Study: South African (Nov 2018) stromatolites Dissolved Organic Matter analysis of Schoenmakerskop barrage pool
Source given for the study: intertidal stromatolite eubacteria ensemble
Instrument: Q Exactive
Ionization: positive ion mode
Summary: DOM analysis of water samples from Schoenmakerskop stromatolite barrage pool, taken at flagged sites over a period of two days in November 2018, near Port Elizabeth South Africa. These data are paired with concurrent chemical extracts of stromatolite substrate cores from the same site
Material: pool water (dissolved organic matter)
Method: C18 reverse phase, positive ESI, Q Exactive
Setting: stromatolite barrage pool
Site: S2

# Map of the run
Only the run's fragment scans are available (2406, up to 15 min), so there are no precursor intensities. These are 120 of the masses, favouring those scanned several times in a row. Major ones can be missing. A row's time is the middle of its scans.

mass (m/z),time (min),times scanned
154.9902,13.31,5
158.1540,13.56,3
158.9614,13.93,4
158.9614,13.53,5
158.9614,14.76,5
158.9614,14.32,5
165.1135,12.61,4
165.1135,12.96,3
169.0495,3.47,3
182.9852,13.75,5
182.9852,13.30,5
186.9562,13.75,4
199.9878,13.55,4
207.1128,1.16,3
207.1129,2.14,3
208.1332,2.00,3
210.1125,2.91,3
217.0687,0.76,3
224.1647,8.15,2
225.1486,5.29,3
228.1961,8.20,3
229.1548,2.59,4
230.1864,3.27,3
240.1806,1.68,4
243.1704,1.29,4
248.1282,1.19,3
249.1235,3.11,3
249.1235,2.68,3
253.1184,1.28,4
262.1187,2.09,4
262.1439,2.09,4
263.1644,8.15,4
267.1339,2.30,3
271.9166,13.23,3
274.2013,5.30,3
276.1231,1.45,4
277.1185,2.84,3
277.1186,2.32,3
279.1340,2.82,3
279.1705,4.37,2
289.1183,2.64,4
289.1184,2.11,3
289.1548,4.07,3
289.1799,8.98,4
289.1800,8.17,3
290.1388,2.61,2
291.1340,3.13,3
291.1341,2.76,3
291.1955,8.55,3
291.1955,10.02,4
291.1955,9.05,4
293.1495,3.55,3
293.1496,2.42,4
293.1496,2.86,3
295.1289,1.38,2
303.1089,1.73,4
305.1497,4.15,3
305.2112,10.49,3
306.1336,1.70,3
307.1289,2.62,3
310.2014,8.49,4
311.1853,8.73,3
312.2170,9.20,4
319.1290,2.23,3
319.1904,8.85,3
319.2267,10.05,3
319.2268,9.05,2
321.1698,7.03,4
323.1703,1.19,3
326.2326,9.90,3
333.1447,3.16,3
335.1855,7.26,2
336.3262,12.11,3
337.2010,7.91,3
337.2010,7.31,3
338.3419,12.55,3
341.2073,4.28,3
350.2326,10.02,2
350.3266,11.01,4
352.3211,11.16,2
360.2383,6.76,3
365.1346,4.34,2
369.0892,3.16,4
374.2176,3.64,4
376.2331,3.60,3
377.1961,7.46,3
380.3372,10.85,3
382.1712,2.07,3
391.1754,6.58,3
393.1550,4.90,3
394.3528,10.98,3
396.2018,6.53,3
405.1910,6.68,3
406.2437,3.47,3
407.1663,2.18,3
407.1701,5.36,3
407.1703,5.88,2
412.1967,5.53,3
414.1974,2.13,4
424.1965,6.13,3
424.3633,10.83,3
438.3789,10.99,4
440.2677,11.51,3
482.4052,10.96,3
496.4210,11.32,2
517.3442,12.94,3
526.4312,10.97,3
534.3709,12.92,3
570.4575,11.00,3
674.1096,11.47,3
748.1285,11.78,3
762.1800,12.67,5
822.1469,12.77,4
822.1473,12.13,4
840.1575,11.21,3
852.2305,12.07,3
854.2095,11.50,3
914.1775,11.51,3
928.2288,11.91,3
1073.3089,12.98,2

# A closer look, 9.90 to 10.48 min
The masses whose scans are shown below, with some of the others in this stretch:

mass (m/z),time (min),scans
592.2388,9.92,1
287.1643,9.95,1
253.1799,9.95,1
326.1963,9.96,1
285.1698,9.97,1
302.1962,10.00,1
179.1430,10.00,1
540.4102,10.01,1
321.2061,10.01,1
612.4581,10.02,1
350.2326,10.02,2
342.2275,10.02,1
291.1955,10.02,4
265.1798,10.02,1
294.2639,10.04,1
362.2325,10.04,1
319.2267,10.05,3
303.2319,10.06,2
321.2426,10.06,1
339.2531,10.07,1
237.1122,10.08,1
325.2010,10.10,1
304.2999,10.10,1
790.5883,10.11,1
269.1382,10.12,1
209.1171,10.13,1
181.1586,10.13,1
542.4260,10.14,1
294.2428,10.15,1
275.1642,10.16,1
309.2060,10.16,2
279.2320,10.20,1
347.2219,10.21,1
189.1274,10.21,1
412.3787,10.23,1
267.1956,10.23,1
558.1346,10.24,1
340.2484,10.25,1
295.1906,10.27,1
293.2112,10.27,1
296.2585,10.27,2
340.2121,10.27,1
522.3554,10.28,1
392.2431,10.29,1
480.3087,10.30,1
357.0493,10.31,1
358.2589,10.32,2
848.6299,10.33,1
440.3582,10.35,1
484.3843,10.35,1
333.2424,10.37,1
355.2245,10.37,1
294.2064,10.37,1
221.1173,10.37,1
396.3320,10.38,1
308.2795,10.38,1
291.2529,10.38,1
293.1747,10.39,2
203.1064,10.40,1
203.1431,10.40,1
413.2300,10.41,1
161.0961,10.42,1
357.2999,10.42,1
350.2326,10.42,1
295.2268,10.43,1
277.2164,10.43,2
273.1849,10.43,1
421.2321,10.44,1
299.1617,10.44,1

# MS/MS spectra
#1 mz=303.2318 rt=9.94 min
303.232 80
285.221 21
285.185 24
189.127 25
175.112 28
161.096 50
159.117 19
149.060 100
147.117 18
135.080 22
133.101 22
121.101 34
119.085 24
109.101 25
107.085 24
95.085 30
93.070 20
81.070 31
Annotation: Composition C20H31O2+; not identified further.
Peaks:
- m/z 81.070 C6H9+
- m/z 93.070 C7H9+
- m/z 95.085 C7H11+
- m/z 107.085 C8H11+ (C12H20O2 lost)
- m/z 109.101 C8H13+ (C12H18O2 lost)
- m/z 119.085 C9H11+ (C11H20O2 lost)
- m/z 121.101 C9H13+ (C11H18O2 lost)
- m/z 133.101 C10H13+ (C10H18O2 lost)
- m/z 135.080 C9H11O+ (C11H20O lost)
- m/z 147.117 C11H15+ (C9H16O2 lost)
- m/z 149.060 C9H9O2+ (C11H22 lost)
- m/z 159.117 C12H15+ (C8H16O2 lost)
- m/z 161.096 C11H13O+ (C9H18O lost)
- m/z 175.112 C12H15O+ (C8H16O lost)
- m/z 189.127 C13H17O+ (C7H14O lost)
- m/z 285.221 C20H29O+ (H2O lost)
- m/z 303.232 C20H31O2+ precursor

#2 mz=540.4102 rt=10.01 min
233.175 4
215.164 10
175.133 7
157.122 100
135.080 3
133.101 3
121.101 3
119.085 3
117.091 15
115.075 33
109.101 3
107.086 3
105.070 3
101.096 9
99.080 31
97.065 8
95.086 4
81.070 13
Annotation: Likely formula C27H54O9 ([M+NH4]+, ion C27H58NO9+). Class: Organooxygen compounds.
Possible structures for C27H54O9 [M+NH4]+ (probability):
- C=CCOCC(C)OCC(C)OCC(C)OCC(C)OCC(C)OCC(C)OCC(C)OCC(C)O (in silico), p=0.20
- not listed, p=0.80
Peaks:
- m/z 81.070 C6H9+
- m/z 97.065 C6H9O+
- m/z 99.080 C6H11O+
- m/z 101.096 C6H13O+
- m/z 115.075 C6H11O2+
- m/z 117.091 C6H13O2+
- m/z 157.122 C9H17O2+
- m/z 175.133 C9H19O3+
- m/z 215.164 C12H23O3+

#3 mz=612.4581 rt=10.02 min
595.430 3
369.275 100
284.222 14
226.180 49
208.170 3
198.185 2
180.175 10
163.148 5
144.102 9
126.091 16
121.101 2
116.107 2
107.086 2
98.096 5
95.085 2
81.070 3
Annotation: Best ion formula, uncertain: C33H62N3O7+.
Peaks:
- m/z 98.096 C6H12N+
- m/z 126.091 C7H12NO+
- m/z 144.102 C7H14NO2+
- m/z 163.148 C12H19+
- m/z 180.175 C12H22N+
- m/z 226.180 C13H24NO2+
- m/z 284.222 C16H30NO3+
- m/z 369.275 C20H37N2O4+

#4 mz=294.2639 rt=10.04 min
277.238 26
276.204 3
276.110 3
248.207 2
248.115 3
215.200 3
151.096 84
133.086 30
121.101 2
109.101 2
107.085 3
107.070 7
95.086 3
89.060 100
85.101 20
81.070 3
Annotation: Likely formula C15H32O4 ([M+NH4]+, ion C15H36NO4+).
Possible structures for C15H32O4 [M+NH4]+ (probability):
- 2-[2-(2-nonoxyethoxy)ethoxy]ethanol, CCCCCCCCCOCCOCCOCCO, p=0.45
- 2-[2-[2-(7-methyloctoxy)ethoxy]ethoxy]ethanol, CC(C)CCCCCCOCCOCCOCCO, p=0.04
- not listed, p=0.51
Peaks:
- m/z 85.101 C6H13+
- m/z 107.070 C4H11O3+ (C11H25NO lost)
- m/z 151.096 C6H15O4+ (C9H21N lost)
- m/z 277.238 C15H33O4+ (NH3 lost)

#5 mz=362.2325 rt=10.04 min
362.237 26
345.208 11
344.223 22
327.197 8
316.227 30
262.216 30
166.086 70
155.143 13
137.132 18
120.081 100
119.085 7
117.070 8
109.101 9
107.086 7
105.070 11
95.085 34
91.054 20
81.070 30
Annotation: Likely formula C21H31NO4 ([M+H]+, ion C21H32NO4+). Class: Carboxylic acids and derivatives.
Peaks:
- m/z 81.070 C6H9+
- m/z 91.054 C7H7+
- m/z 95.085 C7H11+
- m/z 105.070 C8H9+
- m/z 107.086 C8H11+
- m/z 109.101 C8H13+
- m/z 117.070 C9H9+
- m/z 119.085 C9H11+
- m/z 120.081 C8H10N+
- m/z 137.132 C10H17+
- m/z 155.143 C10H19O+
- m/z 166.086 C9H12NO2+ (C12H20O2 lost)
- m/z 262.216 C17H28NO+ (C4H4O3 lost)
- m/z 316.227 C20H30NO2+ (CH2O2 lost)
- m/z 362.237 C21H32NO4+ precursor

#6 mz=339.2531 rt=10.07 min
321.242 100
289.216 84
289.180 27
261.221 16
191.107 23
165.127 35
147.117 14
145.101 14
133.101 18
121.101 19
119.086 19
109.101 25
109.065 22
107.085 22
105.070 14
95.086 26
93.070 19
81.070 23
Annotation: Composition C20H35O4+; not identified further.
Peaks:
- m/z 81.070 C6H9+
- m/z 93.070 C7H9+
- m/z 95.086 C7H11+
- m/z 105.070 C8H9+
- m/z 107.085 C8H11+
- m/z 109.065 C7H9O+
- m/z 109.101 C8H13+
- m/z 119.086 C9H11+
- m/z 121.101 C9H13+
- m/z 133.101 C10H13+
- m/z 145.101 C11H13+
- m/z 147.117 C11H15+ (C9H20O4 lost)
- m/z 165.127 C11H17O+ (C9H18O3 lost)
- m/z 261.221 C18H29O+ (C2H6O3 lost)
- m/z 289.216 C19H29O2+
- m/z 321.242 C20H33O3+ (H2O lost)

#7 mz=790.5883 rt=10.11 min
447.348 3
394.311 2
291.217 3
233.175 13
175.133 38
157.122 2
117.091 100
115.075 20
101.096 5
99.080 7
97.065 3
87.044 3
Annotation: Likely CC(O)COC(C)COC(C)COC(C)COC(C)COC(C)COC(C)COC(C)COC(C)COC(C)COC(C)COC(C)COC(C)CO (C39H80O14, [M+NH4]+).
Possible structures for C39H80O14 [M+NH4]+ (probability):
- CC(O)COC(C)COC(C)COC(C)COC(C)COC(C)COC(C)COC(C)COC(C)COC(C)COC(C)COC(C)COC(C)CO, p=0.76
- not listed, p=0.24
Peaks:
- m/z 99.080 C6H11O+
- m/z 101.096 C6H13O+
- m/z 115.075 C6H11O2+
- m/z 117.091 C6H13O2+
- m/z 175.133 C9H19O3+
- m/z 233.175 C12H25O4+

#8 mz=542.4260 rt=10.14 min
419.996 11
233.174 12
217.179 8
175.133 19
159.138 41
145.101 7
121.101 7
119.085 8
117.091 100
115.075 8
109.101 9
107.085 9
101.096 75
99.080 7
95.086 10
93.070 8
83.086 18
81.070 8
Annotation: Likely formula C27H56O9 ([M+NH4]+, ion C27H60NO9+). Class: Organooxygen compounds.
Possible structures for C27H56O9 [M+NH4]+ (probability):
- CCCOC(C)COC(C)COC(C)COC(C)COC(C)COC(C)COC(C)COC(C)CO, p=0.17
- CC(O)COC(C)COC(C)COC(C)COC(C)COC(C)COC(C)COC(C)COC(C)C (in silico), p=0.10
- not listed, p=0.73
Peaks:
- m/z 81.070 C6H9+
- m/z 83.086 C6H11+
- m/z 93.070 C7H9+
- m/z 95.086 C7H11+
- m/z 99.080 C6H11O+
- m/z 101.096 C6H13O+
- m/z 107.085 C8H11+
- m/z 109.101 C8H13+
- m/z 115.075 C6H11O2+
- m/z 117.091 C6H13O2+
- m/z 119.085 C9H11+
- m/z 121.101 C9H13+
- m/z 145.101 C11H13+
- m/z 159.138 C9H19O2+
- m/z 175.133 C9H19O3+
- m/z 217.179 C12H25O3+
- m/z 233.174 C12H25O4+

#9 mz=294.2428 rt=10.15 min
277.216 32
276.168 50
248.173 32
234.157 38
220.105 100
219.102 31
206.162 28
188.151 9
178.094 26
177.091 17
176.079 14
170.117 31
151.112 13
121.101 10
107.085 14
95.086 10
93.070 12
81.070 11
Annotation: Best ion formula, uncertain: C18H32NO2+. Much of the strong signal is not assigned to this ion.

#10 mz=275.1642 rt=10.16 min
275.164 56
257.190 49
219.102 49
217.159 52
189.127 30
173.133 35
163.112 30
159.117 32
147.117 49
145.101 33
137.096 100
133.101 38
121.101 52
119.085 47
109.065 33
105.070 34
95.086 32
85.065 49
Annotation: Composition C17H23O3+; not identified further.
Peaks:
- m/z 85.065 C5H9O+ (C12H14O2 lost)
- m/z 95.086 C7H11+ (C10H12O3 lost)
- m/z 105.070 C8H9+ (C9H14O3 lost)
- m/z 109.065 C7H9O+ (C10H14O2 lost)
- m/z 119.085 C9H11+ (C8H12O3 lost)
- m/z 121.101 C9H13+ (C8H10O3 lost)
- m/z 133.101 C10H13+ (C7H10O3 lost)
- m/z 137.096 C9H13O+ (C8H10O2 lost)
- m/z 145.101 C11H13+ (C6H10O3 lost)
- m/z 147.117 C11H15+ (C6H8O3 lost)
- m/z 159.117 C12H15+ (C5H8O3 lost)
- m/z 163.112 C11H15O+ (C6H8O2 lost)
- m/z 173.133 C13H17+ (C4H6O3 lost)
- m/z 189.127 C13H17O+ (C4H6O2 lost)
- m/z 217.159 C15H21O+ (C2H2O2 lost)
- m/z 219.102 C13H15O3+ (C4H8 lost)
- m/z 275.164 C17H23O3+ precursor

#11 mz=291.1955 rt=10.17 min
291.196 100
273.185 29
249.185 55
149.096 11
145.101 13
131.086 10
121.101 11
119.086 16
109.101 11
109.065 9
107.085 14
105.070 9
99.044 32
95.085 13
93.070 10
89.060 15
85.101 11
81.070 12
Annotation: Composition C18H27O3+; not identified further. A better scan would help confirm this.
Peaks:
- m/z 81.070 C6H9+
- m/z 85.101 C6H13+
- m/z 93.070 C7H9+ (C11H18O3 lost)
- m/z 95.085 C7H11+ (C11H16O3 lost)
- m/z 99.044 C5H7O2+ (C13H20O lost)
- m/z 105.070 C8H9+ (C10H18O3 lost)
- m/z 107.085 C8H11+ (C10H16O3 lost)
- m/z 109.065 C7H9O+ (C11H18O2 lost)
- m/z 109.101 C8H13+ (C10H14O3 lost)
- m/z 119.086 C9H11+ (C9H16O3 lost)
- m/z 121.101 C9H13+ (C9H14O3 lost)
- m/z 131.086 C10H11+ (C8H16O3 lost)
- m/z 145.101 C11H13+ (C7H14O3 lost)
- m/z 149.096 C10H13O+ (C8H14O2 lost)
- m/z 249.185 C16H25O2+ (C2H2O lost)
- m/z 273.185 C18H25O2+ (H2O lost)
- m/z 291.196 C18H27O3+ precursor

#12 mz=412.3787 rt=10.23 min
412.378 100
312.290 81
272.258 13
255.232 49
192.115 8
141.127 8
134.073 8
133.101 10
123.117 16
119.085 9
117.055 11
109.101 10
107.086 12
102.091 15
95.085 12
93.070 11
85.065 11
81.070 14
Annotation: Likely formula C25H49NO3 ([M+H]+, ion C25H50NO3+).
Possible structures for C25H49NO3 [M+H]+ (probability):
- CCCCCCCCCCCCCC(=O)OCCN1C(C)(C)CC(O)CC1(C)C (in silico), p=0.19
- not listed, p=0.81
Peaks:
- m/z 81.070 C6H9+
- m/z 85.065 C5H9O+
- m/z 93.070 C7H9+
- m/z 95.085 C7H11+
- m/z 102.091 C5H12NO+
- m/z 107.086 C8H11+
- m/z 109.101 C8H13+
- m/z 117.055 C5H9O3+
- m/z 119.085 C9H11+
- m/z 123.117 C9H15+
- m/z 133.101 C10H13+
- m/z 134.073 C9H10O+•
- m/z 141.127 C9H17O+
- m/z 255.232 C16H31O2+ (C9H19NO lost)
- m/z 272.258 C16H34NO2+ (C9H16O lost)
- m/z 312.290 C19H38NO2+ (C6H12O lost)
- m/z 412.378 C25H50NO3+ precursor

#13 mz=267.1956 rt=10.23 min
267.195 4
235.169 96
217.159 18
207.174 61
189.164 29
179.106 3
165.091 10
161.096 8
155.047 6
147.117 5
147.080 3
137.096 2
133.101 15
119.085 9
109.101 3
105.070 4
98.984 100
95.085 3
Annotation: Likely formula C16H26O3 ([M+H]+, ion C16H27O3+). A better scan would help confirm this.
Peaks:
- m/z 119.085 C9H11+ (C7H16O3 lost)
- m/z 133.101 C10H13+ (C6H14O3 lost)
- m/z 147.117 C11H15+ (C5H12O3 lost)
- m/z 165.091 C10H13O2+ (C6H14O lost)
- m/z 189.164 C14H21+ (C2H6O3 lost)
- m/z 207.174 C14H23O+ (C2H4O2 lost)
- m/z 217.159 C15H21O+
- m/z 235.169 C15H23O2+ (CH4O lost)
- m/z 267.195 C16H27O3+ precursor

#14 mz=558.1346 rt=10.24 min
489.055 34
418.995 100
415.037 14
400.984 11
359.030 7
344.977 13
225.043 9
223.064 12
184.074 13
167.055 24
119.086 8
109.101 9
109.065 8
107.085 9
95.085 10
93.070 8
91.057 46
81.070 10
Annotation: Reads as siloxane background ion. A better scan would help confirm this.

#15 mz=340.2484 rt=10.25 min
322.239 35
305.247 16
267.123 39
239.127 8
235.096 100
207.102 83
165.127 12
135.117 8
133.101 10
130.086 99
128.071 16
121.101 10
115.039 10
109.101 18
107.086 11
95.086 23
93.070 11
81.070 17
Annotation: Best ion formula, uncertain: C19H34NO4+.

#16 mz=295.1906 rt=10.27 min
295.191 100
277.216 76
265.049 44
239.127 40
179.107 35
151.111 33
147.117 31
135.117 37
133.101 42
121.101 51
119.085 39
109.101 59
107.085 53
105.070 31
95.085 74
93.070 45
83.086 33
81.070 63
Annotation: Composition C17H27O4+; not identified further.
Peaks:
- m/z 81.070 C6H9+
- m/z 83.086 C6H11+
- m/z 93.070 C7H9+
- m/z 95.085 C7H11+
- m/z 105.070 C8H9+ (C9H18O4 lost)
- m/z 107.085 C8H11+ (C9H16O4 lost)
- m/z 109.101 C8H13+ (C9H14O4 lost)
- m/z 119.085 C9H11+ (C8H16O4 lost)
- m/z 121.101 C9H13+ (C8H14O4 lost)
- m/z 133.101 C10H13+ (C7H14O4 lost)
- m/z 135.117 C10H15+ (C7H12O4 lost)
- m/z 147.117 C11H15+ (C6H12O4 lost)
- m/z 151.111 C10H15O+ (C7H12O3 lost)
- m/z 179.107 C11H15O2+ (C6H12O2 lost)
- m/z 239.127 C13H19O4+ (C4H8 lost)
- m/z 295.191 C17H27O4+ precursor

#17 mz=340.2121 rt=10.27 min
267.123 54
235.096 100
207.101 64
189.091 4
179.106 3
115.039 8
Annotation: Best ion formula, uncertain: C18H30NO5+.
Peaks:
- m/z 115.039 C5H7O3+
- m/z 207.101 C12H15O3+ (C6H15NO2 lost)
- m/z 267.123 C14H19O5+ (C4H11N lost)

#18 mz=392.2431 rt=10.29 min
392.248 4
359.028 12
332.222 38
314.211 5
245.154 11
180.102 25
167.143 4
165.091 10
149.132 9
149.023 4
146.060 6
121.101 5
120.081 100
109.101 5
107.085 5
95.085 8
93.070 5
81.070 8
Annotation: Likely formula C22H33NO5 ([M+H]+, ion C22H34NO5+). Class: Carboxylic acids and derivatives.
Peaks:
- m/z 81.070 C6H9+
- m/z 93.070 C7H9+
- m/z 95.085 C7H11+
- m/z 107.085 C8H11+
- m/z 109.101 C8H13+
- m/z 120.081 C8H10N+
- m/z 121.101 C9H13+
- m/z 146.060 C9H8NO+
- m/z 149.132 C11H17+
- m/z 165.091 C10H13O2+
- m/z 167.143 C11H19O+
- m/z 180.102 C10H14NO2+
- m/z 245.154 C16H21O2+ (C6H13NO3 lost)
- m/z 314.211 C20H28NO2+ (C2H6O3 lost)
- m/z 332.222 C20H30NO3+ (C2H4O2 lost)

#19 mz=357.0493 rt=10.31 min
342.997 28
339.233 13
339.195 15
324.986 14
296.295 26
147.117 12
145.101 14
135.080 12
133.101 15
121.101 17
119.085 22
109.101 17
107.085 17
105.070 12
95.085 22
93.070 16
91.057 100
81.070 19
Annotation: Low-mass fragments fit 147.117 C11H15+, 145.101 C11H13+, 135.080 C9H11O+, 133.101 C10H13+, 121.101 C9H13+, 119.085 C9H11+, 109.101 C8H13+, 107.085 C8H11+, 105.070 C8H9+, 95.085 C7H11+, 93.070 C7H9+, 81.070 C6H9+.

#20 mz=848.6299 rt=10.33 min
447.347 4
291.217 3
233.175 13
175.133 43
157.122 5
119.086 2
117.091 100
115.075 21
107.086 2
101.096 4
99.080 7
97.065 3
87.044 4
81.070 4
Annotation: Likely CC(O)COC(C)COC(C)COC(C)COC(C)COC(C)COC(C)COC(C)COC(C)COC(C)COC(C)COC(C)COC(C)COC(C)CO (C42H86O15, [M+NH4]+). Class: Organooxygen compounds.
Possible structures for C42H86O15 [M+NH4]+ (probability):
- CC(O)COC(C)COC(C)COC(C)COC(C)COC(C)COC(C)COC(C)COC(C)COC(C)COC(C)COC(C)COC(C)COC(C)CO, p=0.78
- not listed, p=0.22
Peaks:
- m/z 87.044 C4H7O2+
- m/z 99.080 C6H11O+
- m/z 101.096 C6H13O+
- m/z 115.075 C6H11O2+
- m/z 117.091 C6H13O2+
- m/z 157.122 C9H17O2+
- m/z 175.133 C9H19O3+
- m/z 233.175 C12H25O4+

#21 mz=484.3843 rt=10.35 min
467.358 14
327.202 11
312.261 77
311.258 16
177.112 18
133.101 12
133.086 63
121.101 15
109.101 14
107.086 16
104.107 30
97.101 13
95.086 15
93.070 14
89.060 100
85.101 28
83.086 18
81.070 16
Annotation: Composition C24H54NO8+; not identified further.
Peaks:
- m/z 81.070 C6H9+
- m/z 83.086 C6H11+
- m/z 85.101 C6H13+
- m/z 89.060 C4H9O2+
- m/z 93.070 C7H9+
- m/z 95.086 C7H11+
- m/z 97.101 C7H13+
- m/z 107.086 C8H11+
- m/z 109.101 C8H13+
- m/z 121.101 C9H13+
- m/z 133.086 C6H13O3+
- m/z 133.101 C10H13+
- m/z 177.112 C8H17O4+
- m/z 327.202 C14H31O8+ (C10H23N lost)
- m/z 467.358 C24H51O8+ (NH3 lost)

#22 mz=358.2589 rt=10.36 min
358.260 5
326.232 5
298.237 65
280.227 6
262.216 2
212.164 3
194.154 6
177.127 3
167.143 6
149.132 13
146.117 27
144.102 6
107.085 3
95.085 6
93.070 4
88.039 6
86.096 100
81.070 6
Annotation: Composition C19H36NO5+; not identified further. Class: Carboxylic acids and derivatives.
Peaks:
- m/z 81.070 C6H9+
- m/z 86.096 C5H12N+
- m/z 88.039 C3H6NO2+
- m/z 95.085 C7H11+
- m/z 144.102 C7H14NO2+
- m/z 146.117 C7H16NO2+
- m/z 149.132 C11H17+
- m/z 167.143 C11H19O+ (C8H17NO4 lost)
- m/z 194.154 C12H20NO+ (C7H16O4 lost)
- m/z 280.227 C17H30NO2+ (C2H6O3 lost)
- m/z 298.237 C17H32NO3+ (C2H4O2 lost)
- m/z 326.232 C18H32NO4+ (CH4O lost)
- m/z 358.260 C19H36NO5+ precursor

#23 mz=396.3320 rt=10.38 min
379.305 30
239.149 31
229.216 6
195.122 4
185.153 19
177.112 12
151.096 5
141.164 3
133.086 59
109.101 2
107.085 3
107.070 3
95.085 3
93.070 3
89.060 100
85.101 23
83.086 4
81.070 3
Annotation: Likely formula C20H42O6 ([M+NH4]+, ion C20H46NO6+). Class: Organooxygen compounds.
Possible structures for C20H42O6 [M+NH4]+ (probability):
- 2-[2-[2-[2-(2-decoxyethoxy)ethoxy]ethoxy]ethoxy]ethanol, CCCCCCCCCCOCCOCCOCCOCCOCCO, p=0.52
- CCCCC(C)CCCCOCCOCCOCCOCCOCCO, p=0.06
- CCCCCCC(C)CCOCCOCCOCCOCCOCCO, p=0.05
- CC(C)CCCCCCCOCCOCCOCCOCCOCCO, p=0.04
- CCCCCC(C)CCCOCCOCCOCCOCCOCCO, p=0.04
- not listed, p=0.29
Peaks:
- m/z 85.101 C6H13+
- m/z 89.060 C4H9O2+
- m/z 133.086 C6H13O3+
- m/z 151.096 C6H15O4+
- m/z 177.112 C8H17O4+
- m/z 185.153 C11H21O2+
- m/z 239.149 C10H23O6+ (C10H23N lost)
- m/z 379.305 C20H43O6+ (NH3 lost)

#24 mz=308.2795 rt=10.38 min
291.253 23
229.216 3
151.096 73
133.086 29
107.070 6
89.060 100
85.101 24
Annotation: Tentatively 2-[2-(2-decoxyethoxy)ethoxy]ethanol, CCCCCCCCCCOCCOCCOCCO or a related isomer (C16H34O4, [M+NH4]+). Class: Organooxygen compounds.
Peaks:
- m/z 85.101 C6H13+
- m/z 107.070 C4H11O3+
- m/z 151.096 C6H15O4+ (C10H23N lost)
- m/z 291.253 C16H35O4+ (NH3 lost)

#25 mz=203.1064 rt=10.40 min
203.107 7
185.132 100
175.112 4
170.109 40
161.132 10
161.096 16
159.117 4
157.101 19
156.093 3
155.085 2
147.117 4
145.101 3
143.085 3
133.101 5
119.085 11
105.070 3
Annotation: Composition C13H15O2+; not identified further.

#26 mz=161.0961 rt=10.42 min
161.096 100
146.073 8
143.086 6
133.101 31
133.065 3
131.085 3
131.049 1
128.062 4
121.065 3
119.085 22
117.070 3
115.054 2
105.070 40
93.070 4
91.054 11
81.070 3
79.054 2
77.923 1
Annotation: Composition C11H13O+; not identified further.
Peaks:
- m/z 79.054 C6H7+ (C5H6O lost)
- m/z 81.070 C6H9+ (C5H4O lost)
- m/z 91.054 C7H7+ (C4H6O lost)
- m/z 93.070 C7H9+ (C4H4O lost)
- m/z 105.070 C8H9+ (C3H4O lost)
- m/z 117.070 C9H9+ (C2H4O lost)
- m/z 119.085 C9H11+ (C2H2O lost)
- m/z 121.065 C8H9O+ (C3H4 lost)
- m/z 131.085 C10H11+ (CH2O lost)
- m/z 133.065 C9H9O+ (C2H4 lost)
- m/z 133.101 C10H13+ (CO lost)
- m/z 143.086 C11H11+ (H2O lost)
- m/z 146.073 C10H10O+•
- m/z 161.096 C11H13O+ precursor

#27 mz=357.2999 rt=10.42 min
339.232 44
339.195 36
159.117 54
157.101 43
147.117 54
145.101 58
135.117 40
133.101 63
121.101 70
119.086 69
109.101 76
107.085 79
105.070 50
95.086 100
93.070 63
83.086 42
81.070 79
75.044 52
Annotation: Best ion formula, uncertain: C21H41O4+.
Peaks:
- m/z 75.044 C3H7O2+
- m/z 81.070 C6H9+
- m/z 83.086 C6H11+
- m/z 93.070 C7H9+
- m/z 95.086 C7H11+
- m/z 105.070 C8H9+
- m/z 107.085 C8H11+
- m/z 109.101 C8H13+
- m/z 119.086 C9H11+
- m/z 121.101 C9H13+
- m/z 133.101 C10H13+
- m/z 135.117 C10H15+
- m/z 145.101 C11H13+
- m/z 147.117 C11H15+
- m/z 157.101 C12H13+
- m/z 159.117 C12H15+

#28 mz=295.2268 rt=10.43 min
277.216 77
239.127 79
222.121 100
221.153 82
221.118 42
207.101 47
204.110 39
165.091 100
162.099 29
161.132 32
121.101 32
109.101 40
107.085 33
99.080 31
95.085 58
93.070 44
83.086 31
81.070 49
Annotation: Composition C18H31O3+; not identified further.
Peaks:
- m/z 81.070 C6H9+
- m/z 83.086 C6H11+
- m/z 93.070 C7H9+
- m/z 95.085 C7H11+
- m/z 99.080 C6H11O+ (C12H20O2 lost)
- m/z 107.085 C8H11+ (C10H20O3 lost)
- m/z 109.101 C8H13+ (C10H18O3 lost)
- m/z 121.101 C9H13+ (C9H18O3 lost)
- m/z 161.132 C12H17+ (C6H14O3 lost)
- m/z 165.091 C10H13O2+ (C8H18O lost)
- m/z 221.153 C14H21O2+ (C4H10O lost)
- m/z 277.216 C18H29O2+ (H2O lost)

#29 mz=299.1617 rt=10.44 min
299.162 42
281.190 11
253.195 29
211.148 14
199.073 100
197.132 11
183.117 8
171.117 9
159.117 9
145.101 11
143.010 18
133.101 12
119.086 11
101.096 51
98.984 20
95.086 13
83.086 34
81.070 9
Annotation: Likely Bis(2-butoxyethyl) hydrogen phosphate, CCCCOCCOP(=O)(O)OCCOCCCC or a close isomer (C12H27O6P, [M+H]+). Class: Organic phosphoric acids and derivatives.
Possible structures for C12H27O6P [M+H]+ (probability):
- Bis(2-butoxyethyl) hydrogen phosphate, CCCCOCCOP(=O)(O)OCCOCCCC, p=0.31
- not listed, p=0.69
Peaks:
- m/z 81.070 C6H9+
- m/z 83.086 C6H11+
- m/z 95.086 C7H11+
- m/z 98.984 H4O4P+
- m/z 101.096 C6H13O+ (C6H15O5P lost)
- m/z 119.086 C9H11+
- m/z 133.101 C10H13+
- m/z 143.010 C2H8O5P+ (C10H20O lost)
- m/z 145.101 C11H13+
- m/z 159.117 C12H15+
- m/z 199.073 C6H16O5P+ (C6H12O lost)
- m/z 299.162 C12H28O6P+ precursor

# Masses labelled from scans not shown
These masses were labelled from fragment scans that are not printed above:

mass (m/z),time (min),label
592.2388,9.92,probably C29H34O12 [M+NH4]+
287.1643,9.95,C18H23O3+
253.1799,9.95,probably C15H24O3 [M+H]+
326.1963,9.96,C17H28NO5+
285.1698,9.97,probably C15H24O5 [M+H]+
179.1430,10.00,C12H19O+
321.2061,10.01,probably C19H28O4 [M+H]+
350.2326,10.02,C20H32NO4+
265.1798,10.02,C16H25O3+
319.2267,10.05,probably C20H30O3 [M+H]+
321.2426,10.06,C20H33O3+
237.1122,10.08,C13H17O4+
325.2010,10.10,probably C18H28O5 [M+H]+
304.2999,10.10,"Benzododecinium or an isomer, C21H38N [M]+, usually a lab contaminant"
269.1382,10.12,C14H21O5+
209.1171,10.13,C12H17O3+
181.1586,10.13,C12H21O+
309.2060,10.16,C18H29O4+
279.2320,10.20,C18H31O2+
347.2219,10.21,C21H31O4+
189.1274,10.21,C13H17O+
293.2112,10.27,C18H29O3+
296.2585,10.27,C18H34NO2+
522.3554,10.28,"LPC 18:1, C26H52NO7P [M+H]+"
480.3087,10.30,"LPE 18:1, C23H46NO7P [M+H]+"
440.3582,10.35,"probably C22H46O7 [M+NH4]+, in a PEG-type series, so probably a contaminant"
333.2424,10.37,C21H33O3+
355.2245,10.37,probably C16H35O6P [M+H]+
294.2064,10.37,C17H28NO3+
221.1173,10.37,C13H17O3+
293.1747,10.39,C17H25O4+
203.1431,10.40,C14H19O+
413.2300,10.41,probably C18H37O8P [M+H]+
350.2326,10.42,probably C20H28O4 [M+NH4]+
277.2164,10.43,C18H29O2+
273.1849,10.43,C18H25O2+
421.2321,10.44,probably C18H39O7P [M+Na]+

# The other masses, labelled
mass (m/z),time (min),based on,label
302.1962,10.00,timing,probably [M+NH4]+ of the molecule that gives 285.1698 (C15H24O5)
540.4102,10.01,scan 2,probably C27H54O9 [M+NH4]+
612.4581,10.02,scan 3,tentatively C33H62N3O7+
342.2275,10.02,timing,probably [M+NH4]+ of the molecule that gives 325.2010 (C18H28O5)
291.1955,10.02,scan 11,probably C18H27O3+
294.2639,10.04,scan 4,probably C15H32O4 [M+NH4]+
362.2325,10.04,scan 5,probably C21H31NO4 [M+H]+
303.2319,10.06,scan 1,C20H31O2+
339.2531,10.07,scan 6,C20H35O4+
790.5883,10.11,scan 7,"likely CC(O)COC(C)COC(C)COC(C)COC(C)COC(C)COC(C)COC(C)COC(C)COC(C)COC(C)COC(C)COC(C)CO, C39H80O14 [M+NH4]+, usually a lab contaminant"
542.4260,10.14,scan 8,"probably C27H56O9 [M+NH4]+, in a PEG-type series, so probably a contaminant"
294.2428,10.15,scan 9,tentatively C18H32NO2+ (the spectrum may be mixed)
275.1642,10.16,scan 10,C17H23O3+
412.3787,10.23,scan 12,probably C25H49NO3 [M+H]+
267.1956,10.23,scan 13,probably C16H26O3 [M+H]+
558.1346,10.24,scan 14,probably a siloxane background ion
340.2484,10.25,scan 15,tentatively C19H34NO4+
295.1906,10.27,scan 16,C17H27O4+
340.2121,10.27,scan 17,tentatively C18H30NO5+
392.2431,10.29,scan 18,probably C22H33NO5 [M+H]+
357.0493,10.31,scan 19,unassigned
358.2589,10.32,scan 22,C19H36NO5+
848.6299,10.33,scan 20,"likely CC(O)COC(C)COC(C)COC(C)COC(C)COC(C)COC(C)COC(C)COC(C)COC(C)COC(C)COC(C)COC(C)COC(C)CO, C42H86O15 [M+NH4]+, usually a lab contaminant"
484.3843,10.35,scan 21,"C24H54NO8+, in a PEG-type series, so probably a contaminant"
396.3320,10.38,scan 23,"probably C20H42O6 [M+NH4]+, in a PEG-type series, so probably a contaminant"
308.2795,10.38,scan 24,"tentatively 2-[2-(2-decoxyethoxy)ethoxy]ethanol or an isomer, C16H34O4 [M+NH4]+, usually a lab contaminant"
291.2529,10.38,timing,"probably [M+H]+ of the molecule that gives 308.2795 (tentatively 2-[2-(2-decoxyethoxy)ethoxy]ethanol or an isomer), usually a lab contaminant"
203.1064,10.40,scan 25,probably C13H15O2+
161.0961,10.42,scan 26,C11H13O+
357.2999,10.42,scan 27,tentatively C21H41O4+
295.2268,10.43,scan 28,C18H31O3+
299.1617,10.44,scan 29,"likely Bis(2-butoxyethyl) hydrogen phosphate or an isomer, C12H27O6P [M+H]+, usually a lab contaminant"

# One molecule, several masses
- At 9.97 min, 2 masses probably come from one molecule, C15H24O5: 285.1698 [M+H]+ and 302.1962 [M+NH4]+.
- At 10.10 min, 2 masses probably come from one molecule, C18H28O5: 325.2010 [M+H]+ and 342.2275 [M+NH4]+.
- At 10.38 min, 2 masses probably come from one molecule, tentatively 2-[2-(2-decoxyethoxy)ethoxy]ethanol or an isomer (C16H34O4), usually a lab contaminant: 308.2795 [M+NH4]+ and 291.2529 [M+H]+.